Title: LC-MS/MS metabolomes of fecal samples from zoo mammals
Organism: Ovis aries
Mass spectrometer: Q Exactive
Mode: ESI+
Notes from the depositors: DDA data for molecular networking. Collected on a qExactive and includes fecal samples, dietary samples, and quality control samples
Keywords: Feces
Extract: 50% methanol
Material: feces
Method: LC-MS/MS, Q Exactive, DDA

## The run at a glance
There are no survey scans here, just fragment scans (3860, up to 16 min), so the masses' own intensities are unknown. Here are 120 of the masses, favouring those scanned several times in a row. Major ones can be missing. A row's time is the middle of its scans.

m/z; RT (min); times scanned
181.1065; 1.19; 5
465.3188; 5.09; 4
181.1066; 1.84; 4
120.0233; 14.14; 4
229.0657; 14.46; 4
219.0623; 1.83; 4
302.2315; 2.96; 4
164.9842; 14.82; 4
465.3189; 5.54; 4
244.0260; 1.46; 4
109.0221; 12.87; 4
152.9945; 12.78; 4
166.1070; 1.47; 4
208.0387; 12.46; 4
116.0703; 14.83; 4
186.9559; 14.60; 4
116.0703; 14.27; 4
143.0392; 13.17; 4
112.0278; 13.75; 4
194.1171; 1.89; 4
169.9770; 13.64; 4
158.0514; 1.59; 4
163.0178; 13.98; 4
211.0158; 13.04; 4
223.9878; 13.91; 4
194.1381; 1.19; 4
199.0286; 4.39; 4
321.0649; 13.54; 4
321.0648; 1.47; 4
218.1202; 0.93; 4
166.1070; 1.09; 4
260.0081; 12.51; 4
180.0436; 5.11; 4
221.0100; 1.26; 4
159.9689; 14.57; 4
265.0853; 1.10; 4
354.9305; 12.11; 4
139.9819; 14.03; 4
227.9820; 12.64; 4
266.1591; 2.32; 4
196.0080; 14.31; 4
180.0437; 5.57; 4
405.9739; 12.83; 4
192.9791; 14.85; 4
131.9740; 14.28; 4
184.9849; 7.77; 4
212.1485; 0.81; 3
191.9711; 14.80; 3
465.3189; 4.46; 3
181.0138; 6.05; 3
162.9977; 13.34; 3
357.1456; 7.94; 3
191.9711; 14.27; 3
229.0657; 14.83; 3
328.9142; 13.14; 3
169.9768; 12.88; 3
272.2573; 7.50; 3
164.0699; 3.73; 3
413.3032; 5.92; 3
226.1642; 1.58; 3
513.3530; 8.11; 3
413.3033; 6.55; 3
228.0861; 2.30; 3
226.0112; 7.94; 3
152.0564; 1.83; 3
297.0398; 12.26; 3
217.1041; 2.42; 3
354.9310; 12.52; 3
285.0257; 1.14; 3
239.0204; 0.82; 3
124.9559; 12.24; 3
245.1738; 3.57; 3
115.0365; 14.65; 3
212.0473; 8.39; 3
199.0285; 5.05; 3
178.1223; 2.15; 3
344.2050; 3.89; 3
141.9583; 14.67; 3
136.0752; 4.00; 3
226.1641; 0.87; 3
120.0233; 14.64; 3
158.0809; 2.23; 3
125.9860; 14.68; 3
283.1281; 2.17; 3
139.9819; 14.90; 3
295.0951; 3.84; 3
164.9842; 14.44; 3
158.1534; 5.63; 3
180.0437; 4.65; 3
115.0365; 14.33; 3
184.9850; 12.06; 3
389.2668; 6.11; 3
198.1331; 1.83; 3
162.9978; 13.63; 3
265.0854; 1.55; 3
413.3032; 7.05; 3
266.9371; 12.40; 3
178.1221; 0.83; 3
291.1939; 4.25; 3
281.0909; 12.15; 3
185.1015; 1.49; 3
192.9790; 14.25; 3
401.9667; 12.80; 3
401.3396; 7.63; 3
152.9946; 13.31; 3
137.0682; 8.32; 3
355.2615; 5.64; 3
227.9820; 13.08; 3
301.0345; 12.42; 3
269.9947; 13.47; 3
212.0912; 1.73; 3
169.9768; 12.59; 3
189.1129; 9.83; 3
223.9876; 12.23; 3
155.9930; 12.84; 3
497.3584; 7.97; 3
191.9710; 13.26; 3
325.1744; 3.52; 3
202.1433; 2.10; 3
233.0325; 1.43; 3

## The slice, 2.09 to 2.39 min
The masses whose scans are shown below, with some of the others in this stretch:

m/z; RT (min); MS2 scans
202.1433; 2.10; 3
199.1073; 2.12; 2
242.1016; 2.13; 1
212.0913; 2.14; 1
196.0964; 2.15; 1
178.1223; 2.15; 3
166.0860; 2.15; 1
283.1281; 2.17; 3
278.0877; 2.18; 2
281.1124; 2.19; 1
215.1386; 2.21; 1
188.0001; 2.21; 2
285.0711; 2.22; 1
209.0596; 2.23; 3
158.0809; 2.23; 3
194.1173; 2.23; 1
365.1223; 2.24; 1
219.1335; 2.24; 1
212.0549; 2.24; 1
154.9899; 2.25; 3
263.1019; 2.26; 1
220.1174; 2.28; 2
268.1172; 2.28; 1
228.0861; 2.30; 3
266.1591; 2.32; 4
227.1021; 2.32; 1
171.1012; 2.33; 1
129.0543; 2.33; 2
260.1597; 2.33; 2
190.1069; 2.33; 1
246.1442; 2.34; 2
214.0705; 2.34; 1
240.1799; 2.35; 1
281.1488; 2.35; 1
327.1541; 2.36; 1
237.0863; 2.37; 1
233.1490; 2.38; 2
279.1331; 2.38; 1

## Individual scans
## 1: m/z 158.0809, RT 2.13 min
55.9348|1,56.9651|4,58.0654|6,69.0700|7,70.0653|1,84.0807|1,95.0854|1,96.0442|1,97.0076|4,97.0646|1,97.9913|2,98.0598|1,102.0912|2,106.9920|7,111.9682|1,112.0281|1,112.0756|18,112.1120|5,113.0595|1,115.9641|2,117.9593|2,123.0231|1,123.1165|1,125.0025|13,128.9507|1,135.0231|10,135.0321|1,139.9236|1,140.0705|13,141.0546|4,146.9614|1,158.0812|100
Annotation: C7H12NO3+; most likely C7H11NO3 as [M+H]+. No structure assigned. This scan alone may not settle the call. (p = 0.72).
Fragment ions:
- 158.0812 C7H12NO3+ precursor
- 141.0546 C7H9O3+
- 140.0705 C7H10NO2+
- 113.0595 C6H9O2+
- 112.0756 C6H10NO+
- 102.0912 C5H12NO+
- 98.0598 C5H8NO+
- 96.0442 C5H6NO+
- 84.0807 C5H10N+
- 70.0653 C4H8N+
- 69.0700 C5H9+
- 58.0654 C3H8N+

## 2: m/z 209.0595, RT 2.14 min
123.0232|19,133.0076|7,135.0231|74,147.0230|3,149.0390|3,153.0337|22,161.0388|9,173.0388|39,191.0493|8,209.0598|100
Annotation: Neutral losses: H2O to 191.0493, 2 H2O to 173.0388. Candidate ion formulas, none certain: C14H9O2+ 0.84.

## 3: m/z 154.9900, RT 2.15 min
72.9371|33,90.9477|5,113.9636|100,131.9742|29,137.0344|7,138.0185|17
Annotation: Likely inorganic or metal-containing ion. (p = 0.80)

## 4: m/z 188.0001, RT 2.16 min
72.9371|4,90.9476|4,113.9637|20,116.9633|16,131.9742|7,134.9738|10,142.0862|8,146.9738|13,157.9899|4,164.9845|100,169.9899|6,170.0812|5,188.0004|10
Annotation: Likely inorganic or metal-containing ion. (p = 0.80)

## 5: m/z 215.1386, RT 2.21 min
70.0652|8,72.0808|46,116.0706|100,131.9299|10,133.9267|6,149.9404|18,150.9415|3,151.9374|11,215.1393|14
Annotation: Likely Valylproline, CC(C)C(N)C(=O)N1CCCC1C(=O)O or a close isomer (C10H18N2O3, [M+H]+). (p = 0.74). Class: Carboxylic acids and derivatives.
Fragment ions:
- 215.1393 C10H19N2O3+ precursor
- 116.0706 C5H10NO2+
- 72.0808 C4H10N+
- 70.0652 C4H8N+

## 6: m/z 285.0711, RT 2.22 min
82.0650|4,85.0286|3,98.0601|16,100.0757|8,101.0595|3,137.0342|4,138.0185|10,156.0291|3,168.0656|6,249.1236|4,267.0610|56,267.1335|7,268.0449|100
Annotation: C11H13N2O7+; most likely C11H12N2O7 as [M+H]+. No structure assigned. (p = 0.74).
Fragment ions:
- 268.0449 C11H10NO7+
- 267.0610 C11H11N2O6+
- 168.0656 C8H10NO3+
- 138.0185 C6H4NO3+
- 137.0342 C6H5N2O2+
- 100.0757 C5H10NO+
- 98.0601 C5H8NO+
- 82.0650 C5H8N+

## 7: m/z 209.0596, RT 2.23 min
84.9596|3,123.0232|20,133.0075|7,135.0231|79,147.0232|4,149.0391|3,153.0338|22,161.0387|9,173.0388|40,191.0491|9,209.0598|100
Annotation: Neutral losses: H2O to 191.0491, 2 H2O to 173.0388. Candidate ion formulas, none certain: C14H9O2+ 0.84.

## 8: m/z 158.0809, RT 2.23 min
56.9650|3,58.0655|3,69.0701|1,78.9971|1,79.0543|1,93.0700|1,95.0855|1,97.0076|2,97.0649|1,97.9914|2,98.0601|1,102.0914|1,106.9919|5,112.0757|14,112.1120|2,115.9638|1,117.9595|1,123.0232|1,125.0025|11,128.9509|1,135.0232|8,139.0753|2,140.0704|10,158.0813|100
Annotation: The ion is C7H12NO3+. This scan alone may not settle the call.

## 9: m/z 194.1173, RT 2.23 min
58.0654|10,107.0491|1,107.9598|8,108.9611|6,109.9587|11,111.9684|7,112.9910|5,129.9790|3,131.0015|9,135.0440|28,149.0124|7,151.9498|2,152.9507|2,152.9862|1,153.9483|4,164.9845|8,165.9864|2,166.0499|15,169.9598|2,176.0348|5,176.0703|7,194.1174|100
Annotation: Tentative composition C11H16NO2+. This scan alone may not settle the call.

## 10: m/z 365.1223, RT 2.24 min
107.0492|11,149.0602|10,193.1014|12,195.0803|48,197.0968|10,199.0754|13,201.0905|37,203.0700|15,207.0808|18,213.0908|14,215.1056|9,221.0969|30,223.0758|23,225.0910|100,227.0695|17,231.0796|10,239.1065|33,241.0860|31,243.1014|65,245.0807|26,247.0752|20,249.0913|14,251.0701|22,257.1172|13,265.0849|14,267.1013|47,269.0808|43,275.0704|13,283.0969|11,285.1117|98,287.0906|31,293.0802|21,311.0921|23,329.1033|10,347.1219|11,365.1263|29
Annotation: Tentative composition C18H21O8+. (p = 0.59).
Fragment ions:
- 365.1263 C18H21O8+ precursor
- 311.0921 C18H15O5+
- 293.0802 C18H13O4+
- 287.0906 C16H15O5+
- 285.1117 C17H17O4+
- 283.0969 C17H15O4+
- 275.0704 C18H11O3+
- 269.0808 C16H13O4+
- 267.1013 C17H15O3+
- 265.0849 C17H13O3+
- 257.1172 C16H17O3+
- 251.0701 C16H11O3+
- 249.0913 C17H13O2+
- 247.0752 C17H11O2+
- 245.0807 C14H13O4+
- 243.1014 C15H15O3+
- 241.0860 C15H13O3+
- 239.1065 C16H15O2+
- 231.0796 C17H11O+
- 227.0695 C14H11O3+
- 225.0910 C15H13O2+
- 223.0758 C15H11O2+
- 221.0969 C16H13O+
- 215.1056 C14H15O2+
- 213.0908 C14H13O2+
- 207.0808 C15H11O+
- 203.0700 C12H11O3+
- 201.0905 C13H13O2+
- 199.0754 C13H11O2+
- 197.0968 C14H13O+
- 195.0803 C14H11O+
- 193.1014 C15H13+
- 149.0602 C9H9O2+
- 107.0492 C7H7O+

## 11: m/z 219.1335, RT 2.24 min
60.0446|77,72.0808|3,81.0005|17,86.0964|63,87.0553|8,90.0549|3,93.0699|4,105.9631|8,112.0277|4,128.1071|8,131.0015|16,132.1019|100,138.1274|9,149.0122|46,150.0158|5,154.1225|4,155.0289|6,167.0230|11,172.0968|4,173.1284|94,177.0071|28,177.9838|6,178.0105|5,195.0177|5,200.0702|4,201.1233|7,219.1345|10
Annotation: [M+H]+ of C9H18N2O4; a weak lead is Serylleucine, CC(C)CC(NC(=O)C(N)CO)C(=O)O or something close to it. (p = 0.62). Class: Carboxylic acids and derivatives.
Fragment ions:
- 219.1345 C9H19N2O4+ precursor
- 201.1233 C9H17N2O3+
- 173.1284 C8H17N2O2+
- 132.1019 C6H14NO2+
- 128.1071 C7H14NO+
- 93.0699 C7H9+
- 87.0553 C3H7N2O+
- 86.0964 C5H12N+
- 60.0446 C2H6NO+
Ranked candidates for C9H18N2O4 [M+H]+:
- Serylleucine, CC(C)CC(NC(=O)C(N)CO)C(=O)O: 0.21
- Ser-Ile, CCC(C)C(NC(=O)C(N)CO)C(=O)O: 0.04
- something else: 0.75

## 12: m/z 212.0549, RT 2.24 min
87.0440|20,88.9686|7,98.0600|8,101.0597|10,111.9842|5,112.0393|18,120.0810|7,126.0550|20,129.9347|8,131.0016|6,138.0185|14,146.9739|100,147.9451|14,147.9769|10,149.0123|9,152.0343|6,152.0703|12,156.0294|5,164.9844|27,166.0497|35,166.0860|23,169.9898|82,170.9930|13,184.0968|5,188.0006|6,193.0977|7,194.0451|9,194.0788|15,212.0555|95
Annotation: Tentative composition C9H10NO5+.

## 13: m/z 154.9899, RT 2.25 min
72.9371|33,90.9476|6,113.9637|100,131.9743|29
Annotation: Likely inorganic or metal-containing ion. (p = 0.80)

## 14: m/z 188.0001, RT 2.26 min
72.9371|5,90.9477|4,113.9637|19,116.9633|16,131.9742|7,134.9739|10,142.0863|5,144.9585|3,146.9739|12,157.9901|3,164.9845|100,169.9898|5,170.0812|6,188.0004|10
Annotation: Likely inorganic or metal-containing ion. (p = 0.80)

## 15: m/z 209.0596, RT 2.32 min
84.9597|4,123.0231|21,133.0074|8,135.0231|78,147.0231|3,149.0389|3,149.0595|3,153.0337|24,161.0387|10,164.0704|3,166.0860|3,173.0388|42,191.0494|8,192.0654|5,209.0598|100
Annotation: Likely calcium adduct ion: CaC8H13N2O2+. This scan alone may not settle the call. (p = 0.81)

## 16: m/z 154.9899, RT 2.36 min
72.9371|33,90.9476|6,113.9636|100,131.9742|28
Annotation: Likely inorganic or metal-containing ion. (p = 0.80)

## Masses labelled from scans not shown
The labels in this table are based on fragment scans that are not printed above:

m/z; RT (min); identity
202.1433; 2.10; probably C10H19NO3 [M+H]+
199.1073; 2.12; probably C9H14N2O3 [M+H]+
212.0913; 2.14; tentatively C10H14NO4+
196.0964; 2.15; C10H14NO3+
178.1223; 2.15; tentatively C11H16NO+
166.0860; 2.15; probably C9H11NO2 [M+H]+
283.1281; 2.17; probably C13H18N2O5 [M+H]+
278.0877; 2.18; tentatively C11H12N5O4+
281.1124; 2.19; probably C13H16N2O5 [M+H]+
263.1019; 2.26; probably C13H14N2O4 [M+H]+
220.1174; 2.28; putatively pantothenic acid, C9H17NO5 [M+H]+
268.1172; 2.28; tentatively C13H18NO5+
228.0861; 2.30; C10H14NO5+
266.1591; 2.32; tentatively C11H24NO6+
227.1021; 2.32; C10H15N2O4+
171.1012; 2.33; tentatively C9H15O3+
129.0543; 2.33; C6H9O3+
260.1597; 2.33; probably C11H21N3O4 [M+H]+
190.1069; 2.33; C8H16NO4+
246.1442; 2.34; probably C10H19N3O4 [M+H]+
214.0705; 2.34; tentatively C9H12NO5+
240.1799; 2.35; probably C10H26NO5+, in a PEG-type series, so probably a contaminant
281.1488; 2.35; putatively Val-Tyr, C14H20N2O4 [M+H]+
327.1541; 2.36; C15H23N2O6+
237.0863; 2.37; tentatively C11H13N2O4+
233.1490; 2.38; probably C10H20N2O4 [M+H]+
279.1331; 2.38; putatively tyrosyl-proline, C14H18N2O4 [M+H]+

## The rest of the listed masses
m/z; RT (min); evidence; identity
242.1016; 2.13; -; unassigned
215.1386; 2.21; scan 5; likely Valylproline or an isomer, C10H18N2O3 [M+H]+
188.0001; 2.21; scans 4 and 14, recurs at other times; probably an inorganic or metal-containing ion (perhaps background, or a peak's tail)
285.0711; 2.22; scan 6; probably C11H12N2O7 [M+H]+
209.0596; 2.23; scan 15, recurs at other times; probably a calcium adduct ion (perhaps background, or a peak's tail)
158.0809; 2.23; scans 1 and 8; probably C7H11NO3 [M+H]+
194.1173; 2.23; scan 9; tentatively C11H16NO2+
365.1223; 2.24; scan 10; tentatively C18H21O8+
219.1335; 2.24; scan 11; tentatively Serylleucine or an isomer, C9H18N2O4 [M+H]+
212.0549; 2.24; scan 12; tentatively C9H10NO5+
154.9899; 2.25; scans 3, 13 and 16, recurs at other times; probably an inorganic or metal-containing ion (perhaps background, or a peak's tail)